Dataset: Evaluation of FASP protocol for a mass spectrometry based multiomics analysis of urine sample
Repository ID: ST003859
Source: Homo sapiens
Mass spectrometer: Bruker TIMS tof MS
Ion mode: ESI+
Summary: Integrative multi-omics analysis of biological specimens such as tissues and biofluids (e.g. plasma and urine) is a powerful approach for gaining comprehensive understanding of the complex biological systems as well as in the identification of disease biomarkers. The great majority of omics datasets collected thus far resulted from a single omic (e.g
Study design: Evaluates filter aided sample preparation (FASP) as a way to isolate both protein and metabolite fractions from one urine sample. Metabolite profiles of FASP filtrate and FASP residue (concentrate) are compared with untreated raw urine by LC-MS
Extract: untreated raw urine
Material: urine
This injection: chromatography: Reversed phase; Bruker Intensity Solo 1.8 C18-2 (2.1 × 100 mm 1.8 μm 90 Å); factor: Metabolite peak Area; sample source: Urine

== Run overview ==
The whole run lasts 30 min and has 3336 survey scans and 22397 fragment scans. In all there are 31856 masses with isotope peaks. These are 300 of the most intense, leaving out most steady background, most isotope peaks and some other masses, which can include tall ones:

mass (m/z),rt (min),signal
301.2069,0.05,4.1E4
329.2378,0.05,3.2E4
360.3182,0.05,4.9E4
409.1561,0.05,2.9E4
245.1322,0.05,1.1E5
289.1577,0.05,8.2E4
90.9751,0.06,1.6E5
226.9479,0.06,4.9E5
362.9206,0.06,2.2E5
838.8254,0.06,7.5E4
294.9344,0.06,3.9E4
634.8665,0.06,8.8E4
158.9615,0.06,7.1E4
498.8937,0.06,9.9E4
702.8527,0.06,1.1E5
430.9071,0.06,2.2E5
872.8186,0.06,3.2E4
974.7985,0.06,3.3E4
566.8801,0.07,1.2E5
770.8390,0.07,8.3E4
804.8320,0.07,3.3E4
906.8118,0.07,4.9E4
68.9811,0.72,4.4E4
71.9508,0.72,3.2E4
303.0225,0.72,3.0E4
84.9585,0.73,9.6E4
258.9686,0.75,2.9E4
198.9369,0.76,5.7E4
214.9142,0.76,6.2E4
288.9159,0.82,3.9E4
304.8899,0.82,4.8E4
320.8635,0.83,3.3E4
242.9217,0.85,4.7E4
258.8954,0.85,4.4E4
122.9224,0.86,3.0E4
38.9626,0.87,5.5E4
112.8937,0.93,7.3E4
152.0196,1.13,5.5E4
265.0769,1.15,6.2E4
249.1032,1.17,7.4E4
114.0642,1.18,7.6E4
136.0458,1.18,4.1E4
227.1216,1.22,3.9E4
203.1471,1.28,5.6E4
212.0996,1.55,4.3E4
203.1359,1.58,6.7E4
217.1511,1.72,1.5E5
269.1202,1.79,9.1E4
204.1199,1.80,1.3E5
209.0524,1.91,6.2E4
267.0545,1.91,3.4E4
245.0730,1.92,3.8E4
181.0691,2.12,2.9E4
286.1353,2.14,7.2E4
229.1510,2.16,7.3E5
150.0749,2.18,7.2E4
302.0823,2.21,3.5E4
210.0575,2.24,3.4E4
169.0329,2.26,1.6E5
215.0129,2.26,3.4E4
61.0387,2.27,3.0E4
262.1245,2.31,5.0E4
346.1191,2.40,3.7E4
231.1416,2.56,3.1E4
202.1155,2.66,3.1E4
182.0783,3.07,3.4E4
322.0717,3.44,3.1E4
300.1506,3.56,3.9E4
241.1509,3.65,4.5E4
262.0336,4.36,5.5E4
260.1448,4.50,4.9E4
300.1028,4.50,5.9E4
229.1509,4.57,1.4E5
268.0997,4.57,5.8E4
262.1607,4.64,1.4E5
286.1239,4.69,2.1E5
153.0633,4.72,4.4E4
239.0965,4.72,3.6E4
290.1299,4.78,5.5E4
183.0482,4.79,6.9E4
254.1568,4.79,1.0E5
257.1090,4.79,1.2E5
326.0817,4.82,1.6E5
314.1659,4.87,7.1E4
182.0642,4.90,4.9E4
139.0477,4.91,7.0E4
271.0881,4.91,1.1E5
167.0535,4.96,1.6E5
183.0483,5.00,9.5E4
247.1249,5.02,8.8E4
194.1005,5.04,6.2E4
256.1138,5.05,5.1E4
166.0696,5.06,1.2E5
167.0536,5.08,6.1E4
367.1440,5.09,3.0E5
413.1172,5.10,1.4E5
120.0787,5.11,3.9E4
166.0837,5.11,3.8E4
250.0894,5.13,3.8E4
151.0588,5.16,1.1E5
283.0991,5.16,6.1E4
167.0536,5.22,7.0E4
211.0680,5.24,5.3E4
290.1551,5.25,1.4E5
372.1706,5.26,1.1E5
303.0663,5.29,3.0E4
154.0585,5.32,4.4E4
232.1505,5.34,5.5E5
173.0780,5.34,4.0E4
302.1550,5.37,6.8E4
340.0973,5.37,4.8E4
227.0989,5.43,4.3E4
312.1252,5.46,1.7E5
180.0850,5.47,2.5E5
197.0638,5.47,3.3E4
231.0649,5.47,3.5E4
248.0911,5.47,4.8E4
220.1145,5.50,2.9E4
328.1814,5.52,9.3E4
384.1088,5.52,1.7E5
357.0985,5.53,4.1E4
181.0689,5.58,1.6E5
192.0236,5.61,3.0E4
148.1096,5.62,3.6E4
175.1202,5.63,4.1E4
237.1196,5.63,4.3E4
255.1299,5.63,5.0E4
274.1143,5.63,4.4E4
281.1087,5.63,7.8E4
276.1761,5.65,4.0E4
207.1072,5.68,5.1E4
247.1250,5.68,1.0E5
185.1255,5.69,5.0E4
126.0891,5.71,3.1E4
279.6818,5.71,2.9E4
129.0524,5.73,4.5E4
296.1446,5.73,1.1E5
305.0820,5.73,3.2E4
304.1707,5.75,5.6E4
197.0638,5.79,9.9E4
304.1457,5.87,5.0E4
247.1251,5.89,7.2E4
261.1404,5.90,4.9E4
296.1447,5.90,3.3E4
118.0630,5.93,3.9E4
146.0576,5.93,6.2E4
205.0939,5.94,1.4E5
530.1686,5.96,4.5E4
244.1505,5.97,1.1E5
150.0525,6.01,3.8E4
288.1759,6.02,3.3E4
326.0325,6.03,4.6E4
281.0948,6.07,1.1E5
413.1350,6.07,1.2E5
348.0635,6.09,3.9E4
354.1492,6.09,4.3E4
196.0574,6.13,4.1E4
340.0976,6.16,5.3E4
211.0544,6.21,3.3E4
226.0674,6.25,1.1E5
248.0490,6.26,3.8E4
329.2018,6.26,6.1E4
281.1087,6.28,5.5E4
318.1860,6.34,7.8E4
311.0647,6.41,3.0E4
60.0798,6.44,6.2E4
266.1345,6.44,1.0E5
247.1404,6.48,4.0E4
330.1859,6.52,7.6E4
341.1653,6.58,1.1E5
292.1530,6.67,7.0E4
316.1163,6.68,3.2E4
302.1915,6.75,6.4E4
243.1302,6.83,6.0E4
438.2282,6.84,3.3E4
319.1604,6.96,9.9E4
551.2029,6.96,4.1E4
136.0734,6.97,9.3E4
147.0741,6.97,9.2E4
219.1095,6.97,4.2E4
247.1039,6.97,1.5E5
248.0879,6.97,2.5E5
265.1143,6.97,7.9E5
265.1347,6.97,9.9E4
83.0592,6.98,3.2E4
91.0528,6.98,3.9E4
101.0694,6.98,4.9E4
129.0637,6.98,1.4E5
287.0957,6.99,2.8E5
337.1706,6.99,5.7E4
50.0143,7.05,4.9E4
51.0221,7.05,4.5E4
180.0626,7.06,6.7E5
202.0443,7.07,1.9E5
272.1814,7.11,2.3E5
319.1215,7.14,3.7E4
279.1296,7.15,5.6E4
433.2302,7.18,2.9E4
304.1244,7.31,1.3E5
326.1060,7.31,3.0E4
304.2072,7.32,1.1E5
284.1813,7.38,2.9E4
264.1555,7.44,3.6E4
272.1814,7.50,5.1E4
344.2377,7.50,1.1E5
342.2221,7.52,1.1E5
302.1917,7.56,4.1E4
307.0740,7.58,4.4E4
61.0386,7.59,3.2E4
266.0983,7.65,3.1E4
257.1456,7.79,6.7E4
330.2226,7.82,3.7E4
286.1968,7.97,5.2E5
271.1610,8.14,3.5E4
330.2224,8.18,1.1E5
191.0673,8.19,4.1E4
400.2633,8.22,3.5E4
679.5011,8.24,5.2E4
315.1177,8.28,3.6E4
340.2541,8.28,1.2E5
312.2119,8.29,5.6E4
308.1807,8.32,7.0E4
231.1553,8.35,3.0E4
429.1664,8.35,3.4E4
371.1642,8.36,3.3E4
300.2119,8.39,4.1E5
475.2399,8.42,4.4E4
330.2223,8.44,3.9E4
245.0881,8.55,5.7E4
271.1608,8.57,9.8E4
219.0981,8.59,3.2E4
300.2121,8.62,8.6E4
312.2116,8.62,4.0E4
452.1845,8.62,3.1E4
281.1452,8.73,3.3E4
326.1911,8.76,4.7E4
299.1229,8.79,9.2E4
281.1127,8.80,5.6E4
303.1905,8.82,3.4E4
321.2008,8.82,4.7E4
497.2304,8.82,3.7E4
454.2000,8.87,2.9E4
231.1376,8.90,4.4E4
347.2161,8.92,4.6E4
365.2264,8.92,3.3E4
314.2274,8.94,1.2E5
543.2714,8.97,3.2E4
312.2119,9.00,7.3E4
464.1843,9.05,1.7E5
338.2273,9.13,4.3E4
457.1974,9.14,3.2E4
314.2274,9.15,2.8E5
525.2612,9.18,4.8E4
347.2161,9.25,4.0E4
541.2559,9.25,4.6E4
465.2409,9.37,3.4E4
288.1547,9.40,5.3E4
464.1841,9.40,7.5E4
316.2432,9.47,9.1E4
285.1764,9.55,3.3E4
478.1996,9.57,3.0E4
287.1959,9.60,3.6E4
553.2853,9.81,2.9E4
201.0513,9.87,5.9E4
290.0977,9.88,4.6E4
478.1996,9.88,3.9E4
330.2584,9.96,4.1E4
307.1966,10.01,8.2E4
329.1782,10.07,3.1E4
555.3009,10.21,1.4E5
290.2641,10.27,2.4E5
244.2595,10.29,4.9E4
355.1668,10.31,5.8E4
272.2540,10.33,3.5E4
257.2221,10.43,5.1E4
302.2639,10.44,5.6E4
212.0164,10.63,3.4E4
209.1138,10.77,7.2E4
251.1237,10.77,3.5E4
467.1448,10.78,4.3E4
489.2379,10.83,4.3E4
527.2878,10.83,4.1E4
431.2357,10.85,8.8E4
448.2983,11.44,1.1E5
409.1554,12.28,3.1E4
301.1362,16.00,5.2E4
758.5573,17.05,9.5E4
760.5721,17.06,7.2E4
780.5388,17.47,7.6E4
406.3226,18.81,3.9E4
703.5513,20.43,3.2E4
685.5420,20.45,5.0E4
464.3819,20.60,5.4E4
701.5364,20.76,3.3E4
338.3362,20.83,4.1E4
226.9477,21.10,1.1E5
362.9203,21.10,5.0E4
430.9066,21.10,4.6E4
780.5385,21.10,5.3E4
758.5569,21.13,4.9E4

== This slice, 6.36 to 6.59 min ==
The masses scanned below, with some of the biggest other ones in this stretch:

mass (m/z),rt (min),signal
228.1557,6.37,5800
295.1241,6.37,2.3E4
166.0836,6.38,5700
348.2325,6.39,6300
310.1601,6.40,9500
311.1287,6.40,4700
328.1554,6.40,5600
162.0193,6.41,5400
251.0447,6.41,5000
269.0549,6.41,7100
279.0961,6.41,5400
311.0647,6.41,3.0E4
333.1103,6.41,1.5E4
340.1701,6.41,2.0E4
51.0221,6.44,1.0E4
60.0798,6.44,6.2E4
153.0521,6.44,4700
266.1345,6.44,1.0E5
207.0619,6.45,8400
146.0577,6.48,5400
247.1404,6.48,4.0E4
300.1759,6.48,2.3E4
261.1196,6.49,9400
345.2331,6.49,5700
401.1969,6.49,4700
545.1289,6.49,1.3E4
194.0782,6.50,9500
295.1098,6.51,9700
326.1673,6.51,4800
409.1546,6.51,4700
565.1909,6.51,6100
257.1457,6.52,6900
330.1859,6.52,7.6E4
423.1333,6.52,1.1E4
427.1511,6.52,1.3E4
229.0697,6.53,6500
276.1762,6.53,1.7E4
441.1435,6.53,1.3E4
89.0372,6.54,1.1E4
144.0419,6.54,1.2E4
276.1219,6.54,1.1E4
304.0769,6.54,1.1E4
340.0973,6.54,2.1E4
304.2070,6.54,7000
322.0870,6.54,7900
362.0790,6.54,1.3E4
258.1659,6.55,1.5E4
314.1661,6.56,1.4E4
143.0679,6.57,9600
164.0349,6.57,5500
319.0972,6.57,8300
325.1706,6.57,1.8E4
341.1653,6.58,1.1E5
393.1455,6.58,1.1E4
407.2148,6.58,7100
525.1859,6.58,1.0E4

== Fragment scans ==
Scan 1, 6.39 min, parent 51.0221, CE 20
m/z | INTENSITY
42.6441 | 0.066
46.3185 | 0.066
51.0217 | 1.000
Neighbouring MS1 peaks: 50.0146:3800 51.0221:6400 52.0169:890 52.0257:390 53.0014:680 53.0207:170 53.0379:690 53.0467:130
Tentative composition C4H3+. Possibly formed in the source.

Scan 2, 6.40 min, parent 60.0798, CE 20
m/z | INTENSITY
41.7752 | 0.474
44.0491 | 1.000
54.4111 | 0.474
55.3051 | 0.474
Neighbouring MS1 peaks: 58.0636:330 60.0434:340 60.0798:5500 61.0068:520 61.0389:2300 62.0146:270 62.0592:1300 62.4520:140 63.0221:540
Composition C3H10N+; not identified further. This scan alone may not settle the call. Some main peaks are unassigned, so the spectrum may be mixed.

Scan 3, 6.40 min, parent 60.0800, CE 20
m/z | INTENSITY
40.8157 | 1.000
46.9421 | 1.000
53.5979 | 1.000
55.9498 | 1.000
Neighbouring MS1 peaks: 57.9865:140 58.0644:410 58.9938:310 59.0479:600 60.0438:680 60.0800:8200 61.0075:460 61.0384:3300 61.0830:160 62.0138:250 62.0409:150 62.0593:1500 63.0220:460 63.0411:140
Tentative composition C3H10N+. Possibly formed in the source. Some main peaks are unassigned, so the spectrum may be mixed.

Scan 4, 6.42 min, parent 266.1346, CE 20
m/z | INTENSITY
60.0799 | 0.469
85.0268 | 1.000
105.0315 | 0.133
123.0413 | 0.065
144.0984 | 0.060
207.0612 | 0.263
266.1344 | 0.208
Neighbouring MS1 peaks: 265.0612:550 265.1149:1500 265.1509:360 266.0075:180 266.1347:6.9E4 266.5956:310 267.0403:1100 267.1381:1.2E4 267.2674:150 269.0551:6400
Composition C14H20NO4+; not identified further. Estimated probability 0.99.
Peaks: 60.0799 C3H10N+; 85.0268 C4H5O2+; 105.0315 C7H5O+; 266.1344 C14H20NO4+ precursor

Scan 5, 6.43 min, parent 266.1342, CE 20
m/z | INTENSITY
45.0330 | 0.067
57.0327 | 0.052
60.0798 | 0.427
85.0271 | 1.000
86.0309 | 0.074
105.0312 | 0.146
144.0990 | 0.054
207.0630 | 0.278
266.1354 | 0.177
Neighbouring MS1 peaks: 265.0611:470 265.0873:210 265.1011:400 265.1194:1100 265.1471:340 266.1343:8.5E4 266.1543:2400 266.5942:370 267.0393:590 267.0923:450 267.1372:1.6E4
Composition C14H20NO4+; not identified further. Estimated probability 0.99.
Peaks: 45.0330 C2H5O+; 57.0327 C3H5O+; 60.0798 C3H10N+; 85.0271 C4H5O2+; 105.0312 C7H5O+; 207.0630 C11H11O4+; 266.1354 C14H20NO4+ precursor

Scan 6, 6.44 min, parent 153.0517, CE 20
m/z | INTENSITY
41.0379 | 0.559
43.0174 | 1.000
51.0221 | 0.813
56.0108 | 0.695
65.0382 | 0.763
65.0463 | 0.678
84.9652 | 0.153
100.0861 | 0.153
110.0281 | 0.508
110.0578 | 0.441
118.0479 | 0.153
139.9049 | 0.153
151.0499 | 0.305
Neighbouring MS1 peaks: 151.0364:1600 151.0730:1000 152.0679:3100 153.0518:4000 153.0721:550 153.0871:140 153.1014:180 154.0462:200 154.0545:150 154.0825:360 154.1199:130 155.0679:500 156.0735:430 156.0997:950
Low-mass fragments fit 43.0174 C2H3O+, 41.0379 C3H5+.

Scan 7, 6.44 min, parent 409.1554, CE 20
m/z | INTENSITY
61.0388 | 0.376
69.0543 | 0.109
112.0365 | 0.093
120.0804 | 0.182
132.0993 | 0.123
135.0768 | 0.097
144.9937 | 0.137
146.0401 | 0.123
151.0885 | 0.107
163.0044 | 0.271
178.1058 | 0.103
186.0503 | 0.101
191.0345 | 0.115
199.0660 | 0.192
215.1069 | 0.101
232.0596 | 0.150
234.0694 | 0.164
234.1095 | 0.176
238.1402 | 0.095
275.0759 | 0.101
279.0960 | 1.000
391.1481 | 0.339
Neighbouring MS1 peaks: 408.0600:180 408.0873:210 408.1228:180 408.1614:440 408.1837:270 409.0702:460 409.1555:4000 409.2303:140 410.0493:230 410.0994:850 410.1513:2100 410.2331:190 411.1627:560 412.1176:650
Best formula C20H22F2N2O5 as [M+H]+; not identified further.
Peaks: 132.0993 C6H14NO2+; 135.0768 C4H11N2O3+; 151.0885 C5H12FN2O2+; 163.0044 C5H4FO5+; 178.1058 C7H16NO4+; 234.0694 C13H10F2NO+; 391.1481 C20H21F2N2O4+

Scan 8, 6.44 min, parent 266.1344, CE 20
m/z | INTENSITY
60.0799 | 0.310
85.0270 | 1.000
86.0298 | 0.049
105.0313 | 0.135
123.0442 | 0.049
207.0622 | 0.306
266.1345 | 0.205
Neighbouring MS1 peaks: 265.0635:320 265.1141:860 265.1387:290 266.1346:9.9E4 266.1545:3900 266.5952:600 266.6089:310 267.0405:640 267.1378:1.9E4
Composition C14H20NO4+; not identified further. Estimated probability 0.99.
Peaks: 60.0799 C3H10N+; 85.0270 C4H5O2+; 105.0313 C7H5O+; 123.0442 C7H7O2+; 207.0622 C11H11O4+; 266.1345 C14H20NO4+ precursor

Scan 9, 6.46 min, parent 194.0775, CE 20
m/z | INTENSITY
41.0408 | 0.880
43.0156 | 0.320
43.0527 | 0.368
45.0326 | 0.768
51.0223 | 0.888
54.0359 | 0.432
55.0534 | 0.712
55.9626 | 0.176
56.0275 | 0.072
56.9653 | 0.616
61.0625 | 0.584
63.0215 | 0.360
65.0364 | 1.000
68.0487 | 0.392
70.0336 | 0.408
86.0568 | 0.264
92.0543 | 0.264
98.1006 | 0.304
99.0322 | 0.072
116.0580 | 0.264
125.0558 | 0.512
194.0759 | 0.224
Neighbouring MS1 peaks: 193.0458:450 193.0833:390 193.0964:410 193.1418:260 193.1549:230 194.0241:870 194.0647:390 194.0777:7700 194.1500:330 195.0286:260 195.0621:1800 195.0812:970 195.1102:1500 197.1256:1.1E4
Tentative composition C10H12NO3+. This scan alone may not settle the call. Some main peaks are unassigned, so the spectrum may be mixed.

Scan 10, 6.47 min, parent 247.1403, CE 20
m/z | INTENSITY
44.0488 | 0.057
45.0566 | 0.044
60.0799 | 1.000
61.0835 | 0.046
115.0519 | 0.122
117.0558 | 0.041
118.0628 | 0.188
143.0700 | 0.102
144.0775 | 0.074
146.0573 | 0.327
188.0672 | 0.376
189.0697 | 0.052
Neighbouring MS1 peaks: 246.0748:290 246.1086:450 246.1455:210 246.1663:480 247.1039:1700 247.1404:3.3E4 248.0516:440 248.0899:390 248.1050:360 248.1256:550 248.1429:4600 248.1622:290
Neutral losses: C3H9N to 188.0672. Low-mass fragments fit 60.0799 C3H10N+, 44.0488 C2H6N+.

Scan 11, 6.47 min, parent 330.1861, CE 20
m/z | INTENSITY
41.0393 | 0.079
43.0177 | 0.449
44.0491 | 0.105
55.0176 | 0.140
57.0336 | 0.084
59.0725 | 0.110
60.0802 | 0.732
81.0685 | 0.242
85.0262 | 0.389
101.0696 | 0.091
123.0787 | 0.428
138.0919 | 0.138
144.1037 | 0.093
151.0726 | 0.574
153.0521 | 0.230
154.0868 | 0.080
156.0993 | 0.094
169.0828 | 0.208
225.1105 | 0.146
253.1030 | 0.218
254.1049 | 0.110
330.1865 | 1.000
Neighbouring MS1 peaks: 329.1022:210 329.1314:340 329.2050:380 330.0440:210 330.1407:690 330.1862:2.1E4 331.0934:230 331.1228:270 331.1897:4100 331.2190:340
Likely formula C16H27NO6 ([M+H]+, ion C16H28NO6+). Estimated probability 0.87. Class: Fatty Acyls. This scan alone may not settle the call.
Peaks: 41.0393 C3H5+; 43.0177 C2H3O+; 44.0491 C2H6N+; 55.0176 C3H3O+; 57.0336 C3H5O+; 60.0802 C3H10N+; 81.0685 C6H9+; 85.0262 C4H5O2+; 123.0787 C8H11O+; 138.0919 C8H12NO+; 153.0521 C8H9O3+; 154.0868 C8H12NO2+; 156.0993 C8H14NO2+; 225.1105 C12H17O4+; 253.1030 C13H17O5+; 330.1865 C16H28NO6+ precursor

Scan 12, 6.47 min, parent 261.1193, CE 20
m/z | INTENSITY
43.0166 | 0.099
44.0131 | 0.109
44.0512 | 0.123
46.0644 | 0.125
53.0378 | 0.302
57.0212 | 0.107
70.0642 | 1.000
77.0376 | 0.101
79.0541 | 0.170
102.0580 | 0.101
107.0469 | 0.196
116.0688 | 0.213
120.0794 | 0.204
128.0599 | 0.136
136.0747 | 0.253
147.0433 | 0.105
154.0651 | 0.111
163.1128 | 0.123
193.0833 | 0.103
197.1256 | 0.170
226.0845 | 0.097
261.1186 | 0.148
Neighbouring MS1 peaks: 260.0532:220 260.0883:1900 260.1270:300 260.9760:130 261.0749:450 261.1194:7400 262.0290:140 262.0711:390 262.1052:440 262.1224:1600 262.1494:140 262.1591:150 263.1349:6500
Tentatively cyclo(tyrosyl-prolyl), O=C1NC(Cc2ccc(O)cc2)C(=O)N2CCCC12 or a related isomer (C14H16N2O3, [M+H]+). This scan alone may not settle the call. Estimated probability 0.55.
Peaks: 43.0166 C2H3O+; 44.0131 CH2NO+; 46.0644 C2H8N+; 53.0378 C4H5+; 70.0642 C4H8N+; 77.0376 C6H5+; 79.0541 C6H7+; 107.0469 C7H7O+; 116.0688 C5H10NO2+; 120.0794 C8H10N+; 136.0747 C8H10NO+; 147.0433 C9H7O2+; 154.0651 C11H8N+; 163.1128 C11H15O+; 193.0833 C11H13O3+; 226.0845 C14H12NO2+

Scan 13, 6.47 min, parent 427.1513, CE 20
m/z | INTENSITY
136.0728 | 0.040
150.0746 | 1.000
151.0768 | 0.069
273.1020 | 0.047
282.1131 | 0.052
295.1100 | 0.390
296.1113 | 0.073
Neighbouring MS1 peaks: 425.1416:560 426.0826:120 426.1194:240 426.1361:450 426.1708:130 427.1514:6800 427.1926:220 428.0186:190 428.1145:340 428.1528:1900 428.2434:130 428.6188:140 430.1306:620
Tentatively CC(O)C(NC(=O)N(C)c1ncnc2c1ncn2C1OC(CO)C(O)C1O)C(=O)O (C16H22N6O8, [M+H]+). Estimated probability 0.58.
Peaks: 150.0746 C5H12NO4+; 273.1020 C6H17N4O8+
Chance of each structure for C16H22N6O8 [M+H]+: 58% CC(O)C(NC(=O)N(C)c1ncnc2c1ncn2C1OC(CO)C(O)C1O)C(=O)O; 42% something else

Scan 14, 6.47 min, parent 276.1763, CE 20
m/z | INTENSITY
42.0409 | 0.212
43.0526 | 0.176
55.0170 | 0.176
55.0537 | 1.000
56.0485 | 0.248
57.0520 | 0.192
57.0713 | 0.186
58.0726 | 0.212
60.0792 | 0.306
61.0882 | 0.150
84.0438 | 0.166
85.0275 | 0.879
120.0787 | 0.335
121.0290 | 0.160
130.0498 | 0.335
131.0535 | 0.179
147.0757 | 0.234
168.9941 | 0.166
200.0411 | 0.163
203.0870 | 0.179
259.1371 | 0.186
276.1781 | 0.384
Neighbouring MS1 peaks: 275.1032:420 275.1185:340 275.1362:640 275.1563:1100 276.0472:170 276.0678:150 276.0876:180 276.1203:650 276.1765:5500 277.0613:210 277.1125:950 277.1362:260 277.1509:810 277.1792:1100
Likely formula C13H25NO5 ([M+H]+, ion C13H26NO5+). This scan alone may not settle the call. Estimated probability 0.83.
Peaks: 43.0526 C3H7+; 55.0170 C3H3O+; 55.0537 C4H7+; 56.0485 C3H6N+; 57.0713 C4H9+; 60.0792 C3H10N+; 84.0438 C4H6NO+; 85.0275 C4H5O2+; 120.0787 C8H10N+; 121.0290 C7H5O2+; 130.0498 C5H8NO3+; 276.1781 C13H26NO5+ precursor

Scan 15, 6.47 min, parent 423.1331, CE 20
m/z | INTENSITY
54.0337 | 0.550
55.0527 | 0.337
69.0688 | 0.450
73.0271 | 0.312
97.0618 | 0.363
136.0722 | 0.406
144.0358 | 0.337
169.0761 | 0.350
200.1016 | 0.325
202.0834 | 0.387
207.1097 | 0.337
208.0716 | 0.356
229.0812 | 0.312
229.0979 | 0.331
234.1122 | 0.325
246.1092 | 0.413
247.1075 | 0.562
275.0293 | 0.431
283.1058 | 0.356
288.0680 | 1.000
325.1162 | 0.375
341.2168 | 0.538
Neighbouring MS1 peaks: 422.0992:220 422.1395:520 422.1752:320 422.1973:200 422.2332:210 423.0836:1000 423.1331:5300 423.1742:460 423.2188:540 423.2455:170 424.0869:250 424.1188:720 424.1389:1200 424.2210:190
Tentative formulas, best first: C14H23N4O11+, score 0.11. Low-mass fragments fit 73.0271 C3H5O2+, 69.0688 C5H9+, 55.0527 C4H7+, 54.0337 C3H4N+.

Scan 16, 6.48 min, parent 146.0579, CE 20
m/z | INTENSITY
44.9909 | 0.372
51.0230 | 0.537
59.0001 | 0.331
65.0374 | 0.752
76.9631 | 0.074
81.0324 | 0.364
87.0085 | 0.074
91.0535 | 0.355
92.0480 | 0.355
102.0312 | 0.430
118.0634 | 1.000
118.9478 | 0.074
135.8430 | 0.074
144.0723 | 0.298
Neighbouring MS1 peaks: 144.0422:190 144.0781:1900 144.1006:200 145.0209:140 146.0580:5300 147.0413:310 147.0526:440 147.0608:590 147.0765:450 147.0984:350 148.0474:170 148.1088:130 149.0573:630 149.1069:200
Composition C9H8NO+; not identified further. This scan alone may not settle the call. Estimated probability 0.92.
Peaks: 51.0230 C4H3+; 65.0374 C5H5+; 81.0324 C5H5O+; 91.0535 C7H7+; 92.0480 C6H6N+; 118.0634 C8H8N+

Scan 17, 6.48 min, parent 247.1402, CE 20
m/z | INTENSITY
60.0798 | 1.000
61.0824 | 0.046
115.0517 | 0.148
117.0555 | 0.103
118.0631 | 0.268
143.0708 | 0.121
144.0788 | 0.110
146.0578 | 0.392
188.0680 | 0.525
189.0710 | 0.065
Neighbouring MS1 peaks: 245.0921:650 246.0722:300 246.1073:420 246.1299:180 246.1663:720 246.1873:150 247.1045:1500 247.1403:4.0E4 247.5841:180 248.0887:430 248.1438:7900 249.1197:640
[M]+ of C14H19N2O2: Hypaphorine, C[N+](C)(C)C(Cc1c[nH]c2ccccc12)C(=O)O. Estimated probability 0.90. Class: Carboxylic acids and derivatives.
Peaks: 60.0798 C3H10N+ protonated trimethylamine; 115.0517 C9H7+; 118.0631 C8H8N+ from *c1c[nH]c2ccccc12; 144.0788 C10H10N+; 146.0578 C9H8NO+; 188.0680 C11H10NO2+ from *C(Cc1c[nH]c2ccccc12)C(=O)O
Chance of each structure for C14H19N2O2 [M]+: 90% Hypaphorine, C[N+](C)(C)C(Cc1c[nH]c2ccccc12)C(=O)O; 10% something else

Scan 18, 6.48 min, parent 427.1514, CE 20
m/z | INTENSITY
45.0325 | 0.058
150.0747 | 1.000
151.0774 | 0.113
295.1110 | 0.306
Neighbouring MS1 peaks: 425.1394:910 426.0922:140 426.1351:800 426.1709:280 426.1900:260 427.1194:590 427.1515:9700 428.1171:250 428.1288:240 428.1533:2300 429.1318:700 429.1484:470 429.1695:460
Tentatively CC(O)C(NC(=O)N(C)c1ncnc2c1ncn2C1OC(CO)C(O)C1O)C(=O)O (C16H22N6O8, [M+H]+). Estimated probability 0.58.
Peaks: 45.0325 C2H5O+; 150.0747 C5H12NO4+
Chance of each structure for C16H22N6O8 [M+H]+: 58% CC(O)C(NC(=O)N(C)c1ncnc2c1ncn2C1OC(CO)C(O)C1O)C(=O)O; 42% something else

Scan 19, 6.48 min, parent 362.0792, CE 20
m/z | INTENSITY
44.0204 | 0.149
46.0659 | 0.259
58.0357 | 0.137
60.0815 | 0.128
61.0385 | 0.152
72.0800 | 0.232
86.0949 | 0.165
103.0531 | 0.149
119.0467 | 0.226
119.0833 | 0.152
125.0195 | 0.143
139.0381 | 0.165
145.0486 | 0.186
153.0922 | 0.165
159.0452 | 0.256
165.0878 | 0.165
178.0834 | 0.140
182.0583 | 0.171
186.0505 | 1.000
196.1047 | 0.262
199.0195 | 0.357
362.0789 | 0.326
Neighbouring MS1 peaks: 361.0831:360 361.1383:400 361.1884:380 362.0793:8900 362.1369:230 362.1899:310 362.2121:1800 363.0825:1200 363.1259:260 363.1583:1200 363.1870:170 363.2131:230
Neutral losses: C6H8O6 to 186.0505. Low-mass fragments fit 86.0949 C5H12N+, 72.0800 C4H10N+, 60.0815 C3H10N+, 46.0659 C2H8N+. Often a marker: 86.0949 (leucine or isoleucine immonium); isomers are possible.

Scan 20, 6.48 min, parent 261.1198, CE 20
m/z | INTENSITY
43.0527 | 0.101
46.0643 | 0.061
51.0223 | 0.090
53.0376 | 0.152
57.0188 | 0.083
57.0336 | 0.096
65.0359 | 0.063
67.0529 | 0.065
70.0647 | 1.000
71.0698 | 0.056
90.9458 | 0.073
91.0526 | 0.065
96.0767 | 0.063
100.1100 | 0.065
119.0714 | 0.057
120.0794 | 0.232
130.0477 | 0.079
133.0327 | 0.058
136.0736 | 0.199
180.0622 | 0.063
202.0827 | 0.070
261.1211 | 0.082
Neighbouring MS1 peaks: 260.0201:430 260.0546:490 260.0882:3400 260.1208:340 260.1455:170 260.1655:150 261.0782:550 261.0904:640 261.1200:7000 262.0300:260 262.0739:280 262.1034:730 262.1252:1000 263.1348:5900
Tentatively cyclo(tyrosyl-prolyl), O=C1NC(Cc2ccc(O)cc2)C(=O)N2CCCC12 or a related isomer (C14H16N2O3, [M+H]+). This scan alone may not settle the call. Estimated probability 0.57.
Peaks: 43.0527 C3H7+; 46.0643 C2H8N+; 51.0223 C4H3+; 53.0376 C4H5+; 57.0336 C3H5O+; 67.0529 C5H7+; 70.0647 C4H8N+; 91.0526 C7H7+; 119.0714 C5H11O3+; 120.0794 C8H10N+; 130.0477 C5H8NO3+; 136.0736 C8H10NO+; 261.1211 C14H17N2O3+ precursor

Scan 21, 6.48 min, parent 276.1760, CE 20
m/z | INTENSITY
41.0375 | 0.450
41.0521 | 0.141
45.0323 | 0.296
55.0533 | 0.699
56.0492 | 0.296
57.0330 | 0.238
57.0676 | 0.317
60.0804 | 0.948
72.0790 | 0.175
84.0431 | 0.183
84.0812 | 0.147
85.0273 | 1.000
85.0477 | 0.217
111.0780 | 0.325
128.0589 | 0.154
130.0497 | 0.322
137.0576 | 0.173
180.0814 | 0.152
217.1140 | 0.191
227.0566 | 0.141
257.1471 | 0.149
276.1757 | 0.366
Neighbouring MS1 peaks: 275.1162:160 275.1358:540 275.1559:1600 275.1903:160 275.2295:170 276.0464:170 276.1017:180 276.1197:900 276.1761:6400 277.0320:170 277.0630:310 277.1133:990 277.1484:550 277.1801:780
Tentative formulas, best first: C13H26NO5+, score 0.38. Low-mass fragments fit 84.0812 C5H10N+, 72.0790 C4H10N+, 60.0804 C3H10N+, 57.0330 C3H5O+, 56.0492 C3H6N+, 55.0533 C4H7+, 45.0323 C2H5O+, 41.0375 C3H5+.

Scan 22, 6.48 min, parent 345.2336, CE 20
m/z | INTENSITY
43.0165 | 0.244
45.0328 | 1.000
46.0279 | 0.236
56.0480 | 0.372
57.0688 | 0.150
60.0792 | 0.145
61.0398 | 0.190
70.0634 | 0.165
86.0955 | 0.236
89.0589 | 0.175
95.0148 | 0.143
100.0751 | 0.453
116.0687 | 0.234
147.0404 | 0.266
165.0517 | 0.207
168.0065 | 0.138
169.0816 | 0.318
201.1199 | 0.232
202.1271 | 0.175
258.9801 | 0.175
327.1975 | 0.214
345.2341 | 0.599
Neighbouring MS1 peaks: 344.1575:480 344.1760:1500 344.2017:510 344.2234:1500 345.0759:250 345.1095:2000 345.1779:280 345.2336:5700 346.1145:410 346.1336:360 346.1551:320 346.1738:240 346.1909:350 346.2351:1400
Low-mass fragments fit 116.0687 C5H10NO2+, 89.0589 C4H9O2+, 86.0955 C5H12N+, 70.0634 C4H8N+, 60.0792 C3H10N+, 57.0688 C4H9+, 56.0480 C3H6N+, 45.0328 C2H5O+, 43.0165 C2H3O+. Often a marker: 89.0589 (polyethylene glycol unit), 86.0955 (leucine or isoleucine immonium), 70.0634 (proline immonium); isomers are possible.

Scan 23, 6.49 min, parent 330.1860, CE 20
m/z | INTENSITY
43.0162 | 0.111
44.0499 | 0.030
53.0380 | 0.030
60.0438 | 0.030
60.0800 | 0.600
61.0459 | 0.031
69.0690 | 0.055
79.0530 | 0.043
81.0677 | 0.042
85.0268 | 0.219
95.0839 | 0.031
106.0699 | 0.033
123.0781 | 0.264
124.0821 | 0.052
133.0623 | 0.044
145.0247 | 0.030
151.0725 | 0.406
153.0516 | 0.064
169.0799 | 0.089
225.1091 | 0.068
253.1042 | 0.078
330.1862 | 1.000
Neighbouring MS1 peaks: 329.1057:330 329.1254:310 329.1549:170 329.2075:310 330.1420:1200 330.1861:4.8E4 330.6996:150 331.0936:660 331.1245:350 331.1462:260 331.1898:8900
Likely formula C16H27NO6 ([M+H]+, ion C16H28NO6+). Estimated probability 0.90. Class: Fatty Acyls. This scan alone may not settle the call.
Peaks: 43.0162 C2H3O+; 44.0499 C2H6N+; 53.0380 C4H5+; 60.0438 C2H6NO+; 60.0800 C3H10N+; 69.0690 C5H9+; 79.0530 C6H7+; 81.0677 C6H9+; 85.0268 C4H5O2+; 95.0839 C7H11+; 123.0781 C8H11O+; 133.0623 C9H9O+; 225.1091 C12H17O4+; 253.1042 C13H17O5+; 330.1862 C16H28NO6+ precursor

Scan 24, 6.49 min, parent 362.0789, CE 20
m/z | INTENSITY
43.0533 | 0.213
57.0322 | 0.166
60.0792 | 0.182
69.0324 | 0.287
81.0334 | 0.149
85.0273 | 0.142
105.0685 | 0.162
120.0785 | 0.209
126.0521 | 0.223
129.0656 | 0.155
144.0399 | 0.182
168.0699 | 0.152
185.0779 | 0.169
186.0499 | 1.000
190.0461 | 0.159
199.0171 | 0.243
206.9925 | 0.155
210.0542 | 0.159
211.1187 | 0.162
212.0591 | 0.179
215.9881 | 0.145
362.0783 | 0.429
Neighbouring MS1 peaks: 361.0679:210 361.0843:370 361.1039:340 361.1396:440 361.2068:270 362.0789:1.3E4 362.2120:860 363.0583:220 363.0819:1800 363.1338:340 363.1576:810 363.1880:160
Neutral losses: C6H8O6 to 186.0499. Low-mass fragments fit 60.0792 C3H10N+, 57.0322 C3H5O+, 43.0533 C3H7+.

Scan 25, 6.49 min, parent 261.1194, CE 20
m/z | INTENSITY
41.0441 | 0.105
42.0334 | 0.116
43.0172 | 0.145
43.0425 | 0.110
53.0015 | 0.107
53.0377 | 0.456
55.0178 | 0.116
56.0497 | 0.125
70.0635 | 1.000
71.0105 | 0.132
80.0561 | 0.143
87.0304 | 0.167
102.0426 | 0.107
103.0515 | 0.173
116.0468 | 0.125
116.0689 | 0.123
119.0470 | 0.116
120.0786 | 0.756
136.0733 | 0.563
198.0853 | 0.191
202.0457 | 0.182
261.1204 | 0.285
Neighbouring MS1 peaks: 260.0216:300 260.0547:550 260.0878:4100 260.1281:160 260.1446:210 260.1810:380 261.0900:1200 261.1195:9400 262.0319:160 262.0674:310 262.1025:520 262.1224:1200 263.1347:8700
Tentatively cyclo(tyrosyl-prolyl), O=C1NC(Cc2ccc(O)cc2)C(=O)N2CCCC12 or a related isomer (C14H16N2O3, [M+H]+). This scan alone may not settle the call. Estimated probability 0.55.
Peaks: 42.0334 C2H4N+; 43.0172 C2H3O+; 53.0015 C3HO+; 53.0377 C4H5+; 55.0178 C3H3O+; 56.0497 C3H6N+; 70.0635 C4H8N+; 71.0105 C3H3O2+; 103.0515 C3H7N2O2+; 116.0689 C5H10NO2+; 119.0470 C8H7O+; 120.0786 C8H10N+; 136.0733 C8H10NO+; 261.1204 C14H17N2O3+ precursor

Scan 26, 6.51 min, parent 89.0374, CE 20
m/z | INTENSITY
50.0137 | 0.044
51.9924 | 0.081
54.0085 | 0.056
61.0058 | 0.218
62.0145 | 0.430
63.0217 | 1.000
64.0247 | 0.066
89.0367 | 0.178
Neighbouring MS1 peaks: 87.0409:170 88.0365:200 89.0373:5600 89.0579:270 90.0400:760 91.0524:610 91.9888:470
Tentative composition C7H5+. Estimated probability 0.66.
Peaks: 63.0217 C5H3+; 89.0367 C7H5+ precursor

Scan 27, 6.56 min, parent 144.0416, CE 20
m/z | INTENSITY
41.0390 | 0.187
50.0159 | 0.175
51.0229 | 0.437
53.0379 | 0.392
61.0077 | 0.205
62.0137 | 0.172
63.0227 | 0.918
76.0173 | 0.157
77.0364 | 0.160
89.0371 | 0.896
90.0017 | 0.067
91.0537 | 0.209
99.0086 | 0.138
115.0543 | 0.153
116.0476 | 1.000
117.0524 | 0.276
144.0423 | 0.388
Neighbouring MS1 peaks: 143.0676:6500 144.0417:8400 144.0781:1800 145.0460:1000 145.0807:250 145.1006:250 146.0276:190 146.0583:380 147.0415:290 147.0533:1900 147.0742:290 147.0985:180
Composition C9H6NO+; not identified further. Estimated probability 1.00.
Peaks: 51.0229 C4H3+; 63.0227 C5H3+; 77.0364 C6H5+; 89.0371 C7H5+; 116.0476 C8H6N+; 144.0423 C9H6NO+ precursor

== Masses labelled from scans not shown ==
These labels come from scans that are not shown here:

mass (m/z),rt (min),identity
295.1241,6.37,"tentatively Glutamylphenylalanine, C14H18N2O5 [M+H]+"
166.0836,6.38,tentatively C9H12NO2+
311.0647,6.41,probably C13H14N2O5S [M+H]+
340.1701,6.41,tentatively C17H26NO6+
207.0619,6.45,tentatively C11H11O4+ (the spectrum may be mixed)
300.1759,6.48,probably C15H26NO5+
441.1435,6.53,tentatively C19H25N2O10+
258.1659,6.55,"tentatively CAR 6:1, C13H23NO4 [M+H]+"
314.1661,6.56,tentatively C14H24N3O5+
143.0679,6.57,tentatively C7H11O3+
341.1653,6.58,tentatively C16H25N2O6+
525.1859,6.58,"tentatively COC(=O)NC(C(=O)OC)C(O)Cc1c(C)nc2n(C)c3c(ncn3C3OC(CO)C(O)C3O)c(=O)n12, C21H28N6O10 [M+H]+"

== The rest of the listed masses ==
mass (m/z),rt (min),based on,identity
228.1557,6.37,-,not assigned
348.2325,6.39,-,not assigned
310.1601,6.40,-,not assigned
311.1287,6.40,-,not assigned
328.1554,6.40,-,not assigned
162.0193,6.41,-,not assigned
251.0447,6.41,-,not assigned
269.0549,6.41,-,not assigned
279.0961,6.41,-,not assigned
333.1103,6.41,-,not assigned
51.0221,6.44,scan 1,tentatively C4H3+
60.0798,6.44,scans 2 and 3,probably C3H10N+ (the spectrum may be mixed)
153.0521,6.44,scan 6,not assigned
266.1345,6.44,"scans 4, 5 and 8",C14H20NO4+
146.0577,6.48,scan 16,probably C9H8NO+
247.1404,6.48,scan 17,"Hypaphorine, C14H19N2O2 [M]+"
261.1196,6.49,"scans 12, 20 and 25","tentatively cyclo(tyrosyl-prolyl) or an isomer, C14H16N2O3 [M+H]+"
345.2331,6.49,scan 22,not assigned
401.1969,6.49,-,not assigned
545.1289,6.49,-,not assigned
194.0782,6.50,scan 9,tentatively C10H12NO3+ (the spectrum may be mixed)
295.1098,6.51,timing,probably an in-source fragment of the molecule that gives 427.1511 (C16H22N6O8)
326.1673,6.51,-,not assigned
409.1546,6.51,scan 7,probably C20H22F2N2O5 [M+H]+
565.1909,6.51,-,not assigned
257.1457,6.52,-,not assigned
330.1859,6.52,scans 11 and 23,probably C16H27NO6 [M+H]+
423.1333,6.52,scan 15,not assigned
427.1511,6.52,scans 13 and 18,"tentatively CC(O)C(NC(=O)N(C)c1ncnc2c1ncn2C1OC(CO)C(O)C1O)C(=O)O, C16H22N6O8 [M+H]+"
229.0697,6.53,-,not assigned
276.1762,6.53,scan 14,probably C13H25NO5 [M+H]+
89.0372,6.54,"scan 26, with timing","C7H5+, probably an in-source fragment of the molecule that gives 144.0419 (C9H6NO+)"
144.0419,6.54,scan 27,C9H6NO+
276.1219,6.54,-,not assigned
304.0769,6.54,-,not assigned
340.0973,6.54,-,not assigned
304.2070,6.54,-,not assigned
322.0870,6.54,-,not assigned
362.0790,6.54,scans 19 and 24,not assigned
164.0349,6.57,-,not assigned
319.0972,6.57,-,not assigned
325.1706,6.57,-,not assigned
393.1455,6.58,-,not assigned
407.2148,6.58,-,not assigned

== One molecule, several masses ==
- At 6.52 min, 2 masses probably come from one molecule, tentatively CC(O)C(NC(=O)N(C)c1ncnc2c1ncn2C1OC(CO)C(O)C1O)C(=O)O (C16H22N6O8): 427.1511 [M+H]+ and 295.1098 fragment.